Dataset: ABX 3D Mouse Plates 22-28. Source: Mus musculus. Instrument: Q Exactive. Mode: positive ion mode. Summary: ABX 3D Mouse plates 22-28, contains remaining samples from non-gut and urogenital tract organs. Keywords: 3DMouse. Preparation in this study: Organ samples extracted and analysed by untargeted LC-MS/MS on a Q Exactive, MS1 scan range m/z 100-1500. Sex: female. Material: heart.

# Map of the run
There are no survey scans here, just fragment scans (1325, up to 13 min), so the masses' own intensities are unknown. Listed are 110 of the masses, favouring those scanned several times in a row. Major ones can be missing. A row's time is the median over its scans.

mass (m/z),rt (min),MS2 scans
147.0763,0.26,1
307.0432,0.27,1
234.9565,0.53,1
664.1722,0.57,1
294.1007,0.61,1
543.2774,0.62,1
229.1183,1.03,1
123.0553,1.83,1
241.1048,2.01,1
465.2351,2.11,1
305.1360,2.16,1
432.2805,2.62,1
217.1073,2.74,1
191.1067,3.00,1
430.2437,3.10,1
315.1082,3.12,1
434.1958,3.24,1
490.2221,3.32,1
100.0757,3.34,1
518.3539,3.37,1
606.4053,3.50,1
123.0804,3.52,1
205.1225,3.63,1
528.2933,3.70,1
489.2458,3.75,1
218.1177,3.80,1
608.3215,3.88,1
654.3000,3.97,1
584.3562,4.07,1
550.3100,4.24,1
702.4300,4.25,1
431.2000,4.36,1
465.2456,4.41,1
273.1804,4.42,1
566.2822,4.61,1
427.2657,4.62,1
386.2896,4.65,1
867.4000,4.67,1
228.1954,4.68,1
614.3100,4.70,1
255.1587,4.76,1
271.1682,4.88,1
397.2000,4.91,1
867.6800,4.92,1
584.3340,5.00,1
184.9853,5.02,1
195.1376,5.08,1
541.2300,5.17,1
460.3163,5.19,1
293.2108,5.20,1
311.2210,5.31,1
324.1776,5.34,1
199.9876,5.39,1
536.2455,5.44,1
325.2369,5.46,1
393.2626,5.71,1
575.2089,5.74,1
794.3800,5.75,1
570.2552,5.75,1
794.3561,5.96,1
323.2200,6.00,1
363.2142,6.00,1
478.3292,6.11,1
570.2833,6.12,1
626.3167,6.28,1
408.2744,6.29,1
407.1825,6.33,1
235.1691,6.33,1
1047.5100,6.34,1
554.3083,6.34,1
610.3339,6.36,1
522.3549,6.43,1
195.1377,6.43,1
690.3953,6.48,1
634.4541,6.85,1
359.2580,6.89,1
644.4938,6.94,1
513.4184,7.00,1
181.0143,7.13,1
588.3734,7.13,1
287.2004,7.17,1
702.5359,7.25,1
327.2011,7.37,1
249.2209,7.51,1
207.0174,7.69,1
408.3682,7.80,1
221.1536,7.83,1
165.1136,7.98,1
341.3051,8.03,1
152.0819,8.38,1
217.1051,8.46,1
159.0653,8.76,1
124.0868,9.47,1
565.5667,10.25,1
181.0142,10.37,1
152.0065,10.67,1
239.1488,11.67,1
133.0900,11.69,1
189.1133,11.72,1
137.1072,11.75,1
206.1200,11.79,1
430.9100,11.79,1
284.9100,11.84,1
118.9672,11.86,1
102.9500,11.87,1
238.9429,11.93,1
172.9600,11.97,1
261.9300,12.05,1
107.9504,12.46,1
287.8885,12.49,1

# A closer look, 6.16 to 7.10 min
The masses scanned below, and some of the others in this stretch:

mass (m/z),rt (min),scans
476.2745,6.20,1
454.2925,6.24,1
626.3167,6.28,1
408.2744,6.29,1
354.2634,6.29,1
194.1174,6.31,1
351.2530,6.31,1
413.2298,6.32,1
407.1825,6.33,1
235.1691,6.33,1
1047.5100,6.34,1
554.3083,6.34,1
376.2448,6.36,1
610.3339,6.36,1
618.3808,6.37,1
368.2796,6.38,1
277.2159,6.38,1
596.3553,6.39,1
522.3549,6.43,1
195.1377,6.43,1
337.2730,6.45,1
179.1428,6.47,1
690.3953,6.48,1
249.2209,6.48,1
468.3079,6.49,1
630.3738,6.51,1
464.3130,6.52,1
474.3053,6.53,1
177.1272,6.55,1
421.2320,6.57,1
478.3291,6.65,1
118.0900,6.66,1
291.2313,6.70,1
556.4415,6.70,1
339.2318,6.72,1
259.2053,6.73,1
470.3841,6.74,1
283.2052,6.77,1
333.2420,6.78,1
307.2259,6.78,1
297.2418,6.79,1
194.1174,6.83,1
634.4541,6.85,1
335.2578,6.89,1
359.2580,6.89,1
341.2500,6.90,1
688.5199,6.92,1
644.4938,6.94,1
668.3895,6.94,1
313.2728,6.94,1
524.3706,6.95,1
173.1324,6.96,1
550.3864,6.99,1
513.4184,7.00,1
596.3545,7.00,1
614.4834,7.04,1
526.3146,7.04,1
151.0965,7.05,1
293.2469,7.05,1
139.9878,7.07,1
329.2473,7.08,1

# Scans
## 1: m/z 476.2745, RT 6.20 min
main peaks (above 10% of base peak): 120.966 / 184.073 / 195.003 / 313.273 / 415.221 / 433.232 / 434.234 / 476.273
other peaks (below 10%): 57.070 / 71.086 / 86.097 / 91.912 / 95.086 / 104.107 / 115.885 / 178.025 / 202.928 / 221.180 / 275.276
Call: C21H44NO7P, [M+Na]+: LPE 16:0 or an isomer (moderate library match). Class: lysophosphatidylethanolamine.
Peak assignments:
- 476.273 precursor
- 433.232 C19H39NaO7P+ (loss of C2H5N)
- 415.221 C19H37NaO6P+ (loss of C2H7NO)
- 313.273 C19H37O3+
- 195.003 C3H9NaO6P+
- 95.086 C7H11+

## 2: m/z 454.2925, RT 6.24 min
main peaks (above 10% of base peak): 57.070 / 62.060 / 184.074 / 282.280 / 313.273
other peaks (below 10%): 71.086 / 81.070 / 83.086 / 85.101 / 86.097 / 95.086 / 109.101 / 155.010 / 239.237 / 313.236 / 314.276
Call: Comes out with scan 1, and the two masses fit one molecule, C21H44NO7P, as [M+Na]+ there and [M+H]+ here. The ion is then C21H45NO7P+.
Peak assignments:
- 313.273 C19H37O3+
- 184.074 C5H15NO4P+
- 155.010 C3H8O5P+
- 95.086 C7H11+
- 86.097 C5H12N+
- 85.101 C6H13+
- 71.086 C5H11+
- 62.060 C2H8NO+
- 57.070 C4H9+

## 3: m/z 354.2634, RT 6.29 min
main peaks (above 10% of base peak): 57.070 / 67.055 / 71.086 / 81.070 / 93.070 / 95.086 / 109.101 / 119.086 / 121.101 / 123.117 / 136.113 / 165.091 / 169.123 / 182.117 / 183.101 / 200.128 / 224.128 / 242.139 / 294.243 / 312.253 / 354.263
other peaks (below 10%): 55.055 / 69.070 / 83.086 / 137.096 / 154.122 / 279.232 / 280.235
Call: Ion formula C20H36NO4+; adduct and structure open. (p = 1.00).
Peak assignments:
- 354.263 precursor
- 312.253 C18H34NO3+ (loss of C2H2O)
- 294.243 C18H32NO2+ (loss of C2H4O2)
- 279.232 C18H31O2+ (loss of C2H5NO2)
- 242.139 C12H20NO4+
- 224.128 C12H18NO3+
- 200.128 C10H18NO3+
- 183.101 C10H15O3+
- 182.117 C10H16NO2+
- 169.123 C10H17O2+
- 165.091 C10H13O2+
- 154.122 C9H16NO+
- 137.096 C9H13O+
- 136.113 C9H14N+
- 123.117 C9H15+
- 121.101 C9H13+
- 119.086 C9H11+
- 109.101 C8H13+
- 95.086 C7H11+
- 93.070 C7H9+
- 83.086 C6H11+
- 81.070 C6H9+
- 71.086 C5H11+
- 69.070 C5H9+
- 67.055 C5H7+
- 57.070 C4H9+
- 55.055 C4H7+

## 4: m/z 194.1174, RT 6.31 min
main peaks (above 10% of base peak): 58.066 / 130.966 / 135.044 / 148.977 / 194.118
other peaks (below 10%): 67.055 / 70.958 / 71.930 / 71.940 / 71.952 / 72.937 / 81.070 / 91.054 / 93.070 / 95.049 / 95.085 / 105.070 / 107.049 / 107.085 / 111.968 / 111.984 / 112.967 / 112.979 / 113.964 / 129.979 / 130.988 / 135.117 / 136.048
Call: Ion formula C11H16NO2+; adduct and structure open. (p = 1.00).
Chance of each structure for C11H16NO2 [M]+:
- 0.38 (4-carboxyphenyl)methyl-trimethylazanium, C[N+](C)(C)Cc1ccc(C(=O)O)cc1
- 0.62 other
Peak assignments:
- 194.118 precursor
- 135.117 C10H15+ (loss of CHNO2)
- 135.044 C8H7O2+ (loss of C3H9N)
- 107.049 C7H7O+ (loss of C4H9NO)
- 95.085 C7H11+ (loss of C4H5NO2)
- 93.070 C7H9+
- 81.070 C6H9+
- 67.055 C5H7+
- 58.066 C3H8N+

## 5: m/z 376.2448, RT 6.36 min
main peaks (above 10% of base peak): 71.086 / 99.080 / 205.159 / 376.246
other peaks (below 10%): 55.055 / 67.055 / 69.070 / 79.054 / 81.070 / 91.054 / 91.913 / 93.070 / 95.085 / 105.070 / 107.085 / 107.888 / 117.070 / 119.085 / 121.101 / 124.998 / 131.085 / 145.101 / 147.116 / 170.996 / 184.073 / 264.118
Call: Ion formula C20H35NNaO4+; adduct and structure open. This ion alone may not settle the call. (p = 0.94).
Peak assignments:
- 376.246 precursor
- 205.159 C14H21O+
- 147.116 C11H15+
- 145.101 C11H13+
- 131.085 C10H11+
- 121.101 C9H13+
- 119.085 C9H11+
- 117.070 C9H9+
- 107.085 C8H11+
- 105.070 C8H9+
- 99.080 C6H11O+
- 95.085 C7H11+
- 93.070 C7H9+
- 91.054 C7H7+
- 81.070 C6H9+
- 79.054 C6H7+
- 71.086 C5H11+
- 69.070 C5H9+
- 67.055 C5H7+
- 55.055 C4H7+

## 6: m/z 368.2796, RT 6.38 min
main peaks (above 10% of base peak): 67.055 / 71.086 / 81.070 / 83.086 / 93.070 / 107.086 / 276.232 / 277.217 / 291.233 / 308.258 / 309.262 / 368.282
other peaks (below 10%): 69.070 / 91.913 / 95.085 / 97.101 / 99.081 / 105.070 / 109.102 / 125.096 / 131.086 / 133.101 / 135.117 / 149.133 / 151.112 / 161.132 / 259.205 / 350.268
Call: Ion formula C21H38NO4+; adduct and structure open. (p = 1.00).
Peak assignments:
- 368.282 precursor
- 350.268 C21H36NO3+ (loss of H2O)
- 308.258 C19H34NO2+ (loss of C2H4O2)
- 291.233 C19H31O2+ (loss of C2H7NO2)
- 277.217 C18H29O2+ (loss of C3H9NO2)
- 276.232 C18H30NO+ (loss of C3H8O3)
- 259.205 C18H27O+
- 161.132 C12H17+
- 151.112 C10H15O+
- 149.133 C11H17+
- 135.117 C10H15+
- 133.101 C10H13+
- 131.086 C10H11+
- 125.096 C8H13O+
- 109.102 C8H13+
- 107.086 C8H11+
- 105.070 C8H9+
- 99.081 C6H11O+
- 97.101 C7H13+
- 95.085 C7H11+
- 93.070 C7H9+
- 83.086 C6H11+
- 81.070 C6H9+
- 71.086 C5H11+
- 69.070 C5H9+
- 67.055 C5H7+

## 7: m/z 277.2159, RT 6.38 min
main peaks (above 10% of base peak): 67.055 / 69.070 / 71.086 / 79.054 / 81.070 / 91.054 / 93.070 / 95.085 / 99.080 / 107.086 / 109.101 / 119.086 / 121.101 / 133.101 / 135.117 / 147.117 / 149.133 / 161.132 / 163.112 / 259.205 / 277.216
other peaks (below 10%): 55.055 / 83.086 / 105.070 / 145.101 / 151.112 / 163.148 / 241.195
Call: Ion formula C18H29O2+; adduct and structure open. (p = 1.00).
Peak assignments:
- 277.216 precursor
- 259.205 C18H27O+ (loss of H2O)
- 241.195 C18H25+ (loss of 2 H2O)
- 163.148 C12H19+
- 163.112 C11H15O+
- 161.132 C12H17+
- 151.112 C10H15O+
- 149.133 C11H17+
- 147.117 C11H15+
- 145.101 C11H13+
- 135.117 C10H15+
- 133.101 C10H13+
- 121.101 C9H13+
- 119.086 C9H11+
- 109.101 C8H13+
- 107.086 C8H11+
- 105.070 C8H9+
- 99.080 C6H11O+
- 95.085 C7H11+
- 93.070 C7H9+
- 91.054 C7H7+
- 83.086 C6H11+
- 81.070 C6H9+
- 79.054 C6H7+
- 71.086 C5H11+
- 69.070 C5H9+
- 67.055 C5H7+
- 55.055 C4H7+

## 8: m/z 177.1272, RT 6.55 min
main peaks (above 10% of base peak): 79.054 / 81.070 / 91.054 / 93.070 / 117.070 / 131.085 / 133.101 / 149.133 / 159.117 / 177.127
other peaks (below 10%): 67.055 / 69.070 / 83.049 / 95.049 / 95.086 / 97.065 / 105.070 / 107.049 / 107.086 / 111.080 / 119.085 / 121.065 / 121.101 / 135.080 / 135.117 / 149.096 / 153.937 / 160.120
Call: Ion formula C12H17O+; adduct and structure open. (p = 1.00).
Peak assignments:
- 177.127 precursor
- 159.117 C12H15+ (loss of H2O)
- 149.133 C11H17+ (loss of CO)
- 149.096 C10H13O+ (loss of C2H4)
- 135.117 C10H15+ (loss of C2H2O)
- 135.080 C9H11O+ (loss of C3H6)
- 133.101 C10H13+ (loss of C2H4O)
- 131.085 C10H11+ (loss of C2H6O)
- 121.101 C9H13+ (loss of C3H4O)
- 121.065 C8H9O+ (loss of C4H8)
- 119.085 C9H11+ (loss of C3H6O)
- 117.070 C9H9+ (loss of C3H8O)
- 111.080 C7H11O+ (loss of C5H6)
- 107.086 C8H11+ (loss of C4H6O)
- 107.049 C7H7O+ (loss of C5H10)
- 105.070 C8H9+ (loss of C4H8O)
- 97.065 C6H9O+ (loss of C6H8)
- 95.086 C7H11+ (loss of C5H6O)
- 95.049 C6H7O+ (loss of C6H10)
- 93.070 C7H9+ (loss of C5H8O)
- 91.054 C7H7+ (loss of C5H10O)
- 83.049 C5H7O+ (loss of C7H10)
- 81.070 C6H9+ (loss of C6H8O)
- 79.054 C6H7+ (loss of C6H10O)
- 69.070 C5H9+
- 67.055 C5H7+

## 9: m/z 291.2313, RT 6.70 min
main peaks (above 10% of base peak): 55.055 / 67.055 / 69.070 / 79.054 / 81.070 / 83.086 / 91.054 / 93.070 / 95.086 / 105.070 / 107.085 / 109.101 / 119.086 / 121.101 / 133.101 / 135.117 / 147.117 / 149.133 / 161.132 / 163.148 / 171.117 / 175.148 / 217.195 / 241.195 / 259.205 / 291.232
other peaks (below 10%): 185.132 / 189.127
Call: Ion formula C19H31O2+; adduct and structure open. (p = 1.00).
Peak assignments:
- 291.232 precursor
- 259.205 C18H27O+ (loss of CH4O)
- 241.195 C18H25+
- 217.195 C16H25+ (loss of C3H6O2)
- 189.127 C13H17O+
- 175.148 C13H19+
- 163.148 C12H19+
- 161.132 C12H17+
- 149.133 C11H17+
- 147.117 C11H15+
- 135.117 C10H15+
- 133.101 C10H13+
- 121.101 C9H13+
- 119.086 C9H11+
- 109.101 C8H13+
- 107.085 C8H11+
- 105.070 C8H9+
- 95.086 C7H11+
- 93.070 C7H9+
- 91.054 C7H7+
- 83.086 C6H11+
- 81.070 C6H9+
- 79.054 C6H7+
- 69.070 C5H9+
- 67.055 C5H7+
- 55.055 C4H7+

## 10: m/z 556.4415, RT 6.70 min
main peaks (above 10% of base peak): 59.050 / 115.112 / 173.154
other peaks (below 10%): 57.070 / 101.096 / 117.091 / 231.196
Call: Likely formula C28H58O9 ([M+NH4]+, ion C28H62NO9+). (p = 0.97).
Chance of each structure for C28H58O9 [M+NH4]+:
- 0.49 CCCCOCC(C)OCC(C)OCC(C)OCC(C)OCC(C)OCC(C)OCC(C)OCC(C)O
- 0.08 CCCCOC(C)COC(C)COC(C)COC(C)COC(C)COC(C)COC(C)COC(C)CO
- 0.43 other
Peak assignments:
- 173.154 C10H21O2+
- 117.091 C6H13O2+
- 115.112 C7H15O+
- 59.050 C3H7O+
- 57.070 C4H9+

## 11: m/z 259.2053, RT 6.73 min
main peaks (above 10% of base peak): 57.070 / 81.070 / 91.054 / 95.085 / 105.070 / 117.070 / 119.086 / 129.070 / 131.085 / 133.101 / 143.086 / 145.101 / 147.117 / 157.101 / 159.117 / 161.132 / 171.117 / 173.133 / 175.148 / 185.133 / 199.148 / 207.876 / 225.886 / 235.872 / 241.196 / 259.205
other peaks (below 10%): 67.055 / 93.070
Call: Ion formula C18H27O+; adduct and structure open. (p = 1.00).
Peak assignments:
- 259.205 precursor
- 241.196 C18H25+ (loss of H2O)
- 199.148 C15H19+ (loss of C3H8O)
- 185.133 C14H17+ (loss of C4H10O)
- 175.148 C13H19+ (loss of C5H8O)
- 173.133 C13H17+ (loss of C5H10O)
- 171.117 C13H15+ (loss of C5H12O)
- 161.132 C12H17+ (loss of C6H10O)
- 159.117 C12H15+
- 157.101 C12H13+
- 147.117 C11H15+
- 145.101 C11H13+
- 143.086 C11H11+
- 133.101 C10H13+
- 131.085 C10H11+
- 129.070 C10H9+
- 119.086 C9H11+
- 117.070 C9H9+
- 105.070 C8H9+
- 95.085 C7H11+
- 93.070 C7H9+
- 91.054 C7H7+
- 81.070 C6H9+
- 67.055 C5H7+
- 57.070 C4H9+

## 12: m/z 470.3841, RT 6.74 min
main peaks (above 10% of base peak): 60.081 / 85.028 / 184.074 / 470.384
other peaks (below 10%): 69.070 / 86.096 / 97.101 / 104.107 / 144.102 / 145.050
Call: CAR 20:1;O, C27H51NO5, [M+H]+; acylcarnitine by its class-specific fragments.
Peak assignments:
- 470.384 precursor
- 145.050 C6H9O4+
- 86.096 C5H12N+
- 85.028 C4H5O2+
- 60.081 C3H10N+

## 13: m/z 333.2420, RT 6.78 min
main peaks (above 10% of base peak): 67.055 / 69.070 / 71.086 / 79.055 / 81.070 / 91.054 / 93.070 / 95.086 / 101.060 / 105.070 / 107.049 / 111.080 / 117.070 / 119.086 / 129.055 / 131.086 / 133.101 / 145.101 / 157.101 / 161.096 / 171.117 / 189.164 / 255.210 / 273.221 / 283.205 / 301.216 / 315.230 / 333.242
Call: Level 3: related to the [M+H-H2O]+ ion of PGB1, CCCCCC(O)C=CC1=C(CCCCCCC(=O)O)C(=O)CC1, with +CH2 (+14.0157 Da). 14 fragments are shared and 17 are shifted. That gives C21H33O3+. The link is tentative.
Peak assignments:
- 333.242 precursor
- 301.216 C20H29O2+ (loss of CH4O)
- 283.205 C20H27O+
- 273.221 C19H29O+ (loss of C2H4O2)
- 255.210 C19H27+ (loss of C2H6O3)
- 171.117 C13H15+
- 161.096 C11H13O+
- 157.101 C12H13+
- 145.101 C11H13+
- 133.101 C10H13+
- 131.086 C10H11+
- 129.055 C6H9O3+
- 119.086 C9H11+
- 117.070 C9H9+
- 111.080 C7H11O+
- 105.070 C8H9+
- 101.060 C5H9O2+
- 95.086 C7H11+
- 93.070 C7H9+
- 91.054 C7H7+
- 81.070 C6H9+
- 79.055 C6H7+
- 71.086 C5H11+
- 69.070 C5H9+
- 67.055 C5H7+

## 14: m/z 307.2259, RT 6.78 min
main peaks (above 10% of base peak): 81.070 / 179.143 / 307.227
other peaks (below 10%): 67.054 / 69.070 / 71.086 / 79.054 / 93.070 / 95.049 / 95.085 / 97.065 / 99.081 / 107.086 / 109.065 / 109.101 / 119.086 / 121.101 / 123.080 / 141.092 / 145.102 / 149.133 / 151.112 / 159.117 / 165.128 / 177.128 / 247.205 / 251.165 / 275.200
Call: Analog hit: FA 18:3;O | [M+H]+ | delta +12.0000 | +C. 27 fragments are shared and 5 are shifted. So [M+H]+ of C19H30O3. The scaffold is a hypothesis.
Peak assignments:
- 307.227 precursor
- 179.143 C12H19O+
- 177.128 C12H17O+
- 159.117 C12H15+
- 151.112 C10H15O+
- 149.133 C11H17+
- 145.102 C11H13+
- 141.092 C8H13O2+
- 121.101 C9H13+
- 119.086 C9H11+
- 109.101 C8H13+
- 109.065 C7H9O+
- 107.086 C8H11+
- 99.081 C6H11O+
- 97.065 C6H9O+
- 95.085 C7H11+
- 95.049 C6H7O+
- 93.070 C7H9+
- 81.070 C6H9+
- 79.054 C6H7+
- 71.086 C5H11+
- 69.070 C5H9+
- 67.054 C5H7+

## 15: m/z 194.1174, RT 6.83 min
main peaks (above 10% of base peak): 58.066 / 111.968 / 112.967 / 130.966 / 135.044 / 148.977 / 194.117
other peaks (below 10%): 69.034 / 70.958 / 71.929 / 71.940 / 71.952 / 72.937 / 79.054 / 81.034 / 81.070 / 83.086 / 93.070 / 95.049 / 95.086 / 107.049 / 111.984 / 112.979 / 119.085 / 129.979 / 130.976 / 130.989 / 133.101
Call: Ion formula C11H16NO2+; adduct and structure open. (p = 1.00).
Chance of each structure for C11H16NO2 [M]+:
- 0.38 (4-carboxyphenyl)methyl-trimethylazanium, C[N+](C)(C)Cc1ccc(C(=O)O)cc1
- 0.62 other
Peak assignments:
- 194.117 precursor
- 135.044 C8H7O2+ (loss of C3H9N)
- 107.049 C7H7O+ (loss of C4H9NO)
- 95.086 C7H11+ (loss of C4H5NO2)
- 95.049 C6H7O+ (loss of C5H9NO)
- 81.070 C6H9+
- 81.034 C5H5O+
- 69.034 C4H5O+
- 58.066 C3H8N+

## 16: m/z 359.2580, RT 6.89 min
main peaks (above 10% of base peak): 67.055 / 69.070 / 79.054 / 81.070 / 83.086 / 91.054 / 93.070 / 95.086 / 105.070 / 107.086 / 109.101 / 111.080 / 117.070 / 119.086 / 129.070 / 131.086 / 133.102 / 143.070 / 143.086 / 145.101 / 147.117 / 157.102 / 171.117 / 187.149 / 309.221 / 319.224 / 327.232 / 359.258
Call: Ion formula C23H35O3+; adduct and structure open. (p = 1.00).
Peak assignments:
- 359.258 precursor
- 327.232 C22H31O2+ (loss of CH4O)
- 309.221 C22H29O+
- 187.149 C14H19+
- 171.117 C13H15+
- 157.102 C12H13+
- 147.117 C11H15+
- 145.101 C11H13+
- 143.086 C11H11+
- 143.070 C7H11O3+
- 133.102 C10H13+
- 131.086 C10H11+
- 129.070 C10H9+
- 119.086 C9H11+
- 117.070 C9H9+
- 111.080 C7H11O+
- 109.101 C8H13+
- 107.086 C8H11+
- 105.070 C8H9+
- 95.086 C7H11+
- 93.070 C7H9+
- 91.054 C7H7+
- 83.086 C6H11+
- 81.070 C6H9+
- 79.054 C6H7+
- 69.070 C5H9+
- 67.055 C5H7+

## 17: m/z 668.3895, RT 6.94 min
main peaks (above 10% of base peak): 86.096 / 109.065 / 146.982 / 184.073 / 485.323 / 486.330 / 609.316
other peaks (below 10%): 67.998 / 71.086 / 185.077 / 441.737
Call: Ion formula C33H60NNaO9P+; adduct and structure open. (p = 0.93). Likely class: Glycerophospholipids.
Peak assignments:
- 609.316 C30H51NaO9P+ (loss of C3H9N)
- 146.982 C2H5NaO4P+
- 109.065 C7H9O+
- 86.096 C5H12N+
- 71.086 C5H11+

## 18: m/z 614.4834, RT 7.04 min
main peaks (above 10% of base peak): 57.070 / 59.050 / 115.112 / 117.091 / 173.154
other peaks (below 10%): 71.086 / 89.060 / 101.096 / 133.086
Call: Likely formula C31H64O10 ([M+NH4]+, ion C31H68NO10+). (p = 0.95). Likely class: Organooxygen compounds.
Chance of each structure for C31H64O10 [M+NH4]+:
- 0.46 CCCCOCC(C)OCC(C)OCC(C)OCC(C)OCC(C)OCC(C)OCC(C)OCC(C)OCC(C)O
- 0.09 CCCCOC(C)COC(C)COC(C)COC(C)COC(C)COC(C)COC(C)COC(C)COC(C)CO
- 0.45 other
Peak assignments:
- 173.154 C10H21O2+
- 117.091 C6H13O2+
- 115.112 C7H15O+
- 89.060 C4H9O2+
- 59.050 C3H7O+
- 57.070 C4H9+

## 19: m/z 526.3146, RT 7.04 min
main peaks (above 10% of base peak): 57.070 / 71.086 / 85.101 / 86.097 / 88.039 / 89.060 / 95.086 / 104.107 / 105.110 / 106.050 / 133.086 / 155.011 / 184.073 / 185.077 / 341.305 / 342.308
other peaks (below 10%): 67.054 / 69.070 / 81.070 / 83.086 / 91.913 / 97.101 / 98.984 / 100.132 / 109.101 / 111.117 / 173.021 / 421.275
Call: A weak lead: LPS 18:0, C24H48NO9P, [M+H]+. (p = 0.91).
Peak assignments:
- 341.305 C21H41O3+
- 184.073 C5H15NO4P+
- 155.011 C3H8O5P+
- 133.086 C6H13O3+
- 111.117 C8H15+
- 109.101 C8H13+
- 106.050 C3H8NO3+
- 104.107 C5H14NO+
- 98.984 H4O4P+
- 97.101 C7H13+
- 95.086 C7H11+
- 89.060 C4H9O2+
- 88.039 C3H6NO2+
- 86.097 C5H12N+
- 85.101 C6H13+
- 83.086 C6H11+
- 81.070 C6H9+
- 71.086 C5H11+
- 57.070 C4H9+

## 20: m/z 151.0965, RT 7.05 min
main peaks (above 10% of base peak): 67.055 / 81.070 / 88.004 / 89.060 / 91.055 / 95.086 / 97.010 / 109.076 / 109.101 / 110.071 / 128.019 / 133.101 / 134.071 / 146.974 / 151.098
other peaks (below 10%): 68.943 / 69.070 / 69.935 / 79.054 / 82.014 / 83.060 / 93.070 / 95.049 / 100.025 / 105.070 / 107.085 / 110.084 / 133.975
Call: [M+H]+ of C6H14O4, probably Triethylene glycol, OCCOCCOCCO.

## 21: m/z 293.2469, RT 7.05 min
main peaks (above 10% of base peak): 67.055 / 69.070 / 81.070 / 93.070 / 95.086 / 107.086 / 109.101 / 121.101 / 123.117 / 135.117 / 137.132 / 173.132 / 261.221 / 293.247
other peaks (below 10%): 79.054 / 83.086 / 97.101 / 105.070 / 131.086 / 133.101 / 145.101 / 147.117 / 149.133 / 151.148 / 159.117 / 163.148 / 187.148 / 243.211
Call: A weak lead: FA 18:3 methyl ester, C19H32O2, [M+H]+. (p = 0.59).
Peak assignments:
- 293.247 precursor
- 261.221 C18H29O+ (loss of CH4O)
- 243.211 C18H27+
- 163.148 C12H19+
- 159.117 C12H15+
- 151.148 C11H19+
- 149.133 C11H17+
- 147.117 C11H15+
- 145.101 C11H13+
- 137.132 C10H17+
- 135.117 C10H15+
- 133.101 C10H13+
- 131.086 C10H11+
- 123.117 C9H15+
- 121.101 C9H13+
- 109.101 C8H13+
- 107.086 C8H11+
- 105.070 C8H9+
- 97.101 C7H13+
- 95.086 C7H11+
- 93.070 C7H9+
- 83.086 C6H11+
- 81.070 C6H9+
- 79.054 C6H7+
- 69.070 C5H9+
- 67.055 C5H7+

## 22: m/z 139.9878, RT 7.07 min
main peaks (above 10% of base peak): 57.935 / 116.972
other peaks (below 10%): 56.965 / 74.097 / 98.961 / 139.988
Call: Likely inorganic or metal-containing ion. A better scan would help confirm this. (p = 0.78)

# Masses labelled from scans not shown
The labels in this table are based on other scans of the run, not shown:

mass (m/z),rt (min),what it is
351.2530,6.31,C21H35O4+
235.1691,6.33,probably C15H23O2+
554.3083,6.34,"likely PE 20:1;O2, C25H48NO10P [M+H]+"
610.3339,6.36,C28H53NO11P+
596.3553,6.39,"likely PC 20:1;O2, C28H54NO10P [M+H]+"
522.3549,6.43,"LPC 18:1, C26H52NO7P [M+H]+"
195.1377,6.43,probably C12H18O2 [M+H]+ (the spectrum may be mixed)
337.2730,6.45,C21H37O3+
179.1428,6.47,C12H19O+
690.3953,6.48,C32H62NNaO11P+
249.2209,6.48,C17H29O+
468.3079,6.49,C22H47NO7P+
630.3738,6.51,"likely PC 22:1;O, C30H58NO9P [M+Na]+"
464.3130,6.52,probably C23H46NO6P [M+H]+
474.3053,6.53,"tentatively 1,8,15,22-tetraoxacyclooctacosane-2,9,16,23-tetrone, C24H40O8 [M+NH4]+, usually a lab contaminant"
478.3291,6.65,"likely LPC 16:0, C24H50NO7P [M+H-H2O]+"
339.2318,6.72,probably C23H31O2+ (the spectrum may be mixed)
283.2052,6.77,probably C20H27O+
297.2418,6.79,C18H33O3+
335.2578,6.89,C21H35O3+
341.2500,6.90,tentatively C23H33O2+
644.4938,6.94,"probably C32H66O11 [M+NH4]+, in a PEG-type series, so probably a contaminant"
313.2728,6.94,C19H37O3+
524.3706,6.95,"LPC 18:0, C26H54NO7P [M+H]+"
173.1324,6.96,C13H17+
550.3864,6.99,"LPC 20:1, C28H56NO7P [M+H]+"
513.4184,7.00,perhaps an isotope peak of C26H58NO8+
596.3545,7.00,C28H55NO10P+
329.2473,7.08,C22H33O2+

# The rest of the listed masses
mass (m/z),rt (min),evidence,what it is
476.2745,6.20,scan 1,"tentatively LPE 16:0 or an isomer, C21H44NO7P [M+Na]+"
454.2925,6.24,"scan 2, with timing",probably [M+H]+ of the molecule that gives 476.2745 (tentatively LPE 16:0 or an isomer)
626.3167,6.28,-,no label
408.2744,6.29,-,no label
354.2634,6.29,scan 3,C20H36NO4+
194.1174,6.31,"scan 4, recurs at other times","C11H16NO2+ (perhaps background, or a peak's tail)"
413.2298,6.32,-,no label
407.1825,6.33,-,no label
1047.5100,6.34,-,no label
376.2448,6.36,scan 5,probably C20H35NNaO4+
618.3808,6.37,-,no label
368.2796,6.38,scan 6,C21H38NO4+
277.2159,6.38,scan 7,C18H29O2+
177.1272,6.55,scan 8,C12H17O+
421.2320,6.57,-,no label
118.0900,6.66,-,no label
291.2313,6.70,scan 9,C19H31O2+
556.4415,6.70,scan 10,"probably C28H58O9 [M+NH4]+, in a PEG-type series, so probably a contaminant"
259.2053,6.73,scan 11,C18H27O+
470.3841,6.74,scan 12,"CAR 20:1;O, C27H51NO5 [M+H]+"
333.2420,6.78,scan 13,C21H33O3+
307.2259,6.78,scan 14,probably C19H30O3 [M+H]+
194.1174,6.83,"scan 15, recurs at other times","C11H16NO2+ (perhaps background, or a peak's tail)"
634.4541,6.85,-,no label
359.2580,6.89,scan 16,C23H35O3+
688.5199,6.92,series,"likely an ethoxylated polymer, one of a series 44.026 Da apart in neutral mass"
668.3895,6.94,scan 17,C33H60NNaO9P+
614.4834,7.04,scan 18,"probably C31H64O10 [M+NH4]+, in a PEG-type series, so probably a contaminant"
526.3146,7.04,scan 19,"tentatively LPS 18:0, C24H48NO9P [M+H]+"
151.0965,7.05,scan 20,"likely Triethylene glycol, C6H14O4 [M+H]+, usually a lab contaminant"
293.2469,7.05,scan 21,"tentatively FA 18:3 methyl ester, C19H32O2 [M+H]+"
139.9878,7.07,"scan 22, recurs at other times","probably an inorganic or metal-containing ion (perhaps background, or a peak's tail)"

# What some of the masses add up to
- At 6.20 min, 2 masses probably come from one molecule, tentatively LPE 16:0 or an isomer (C21H44NO7P): 476.2745 [M+Na]+ and 454.2925 [M+H]+.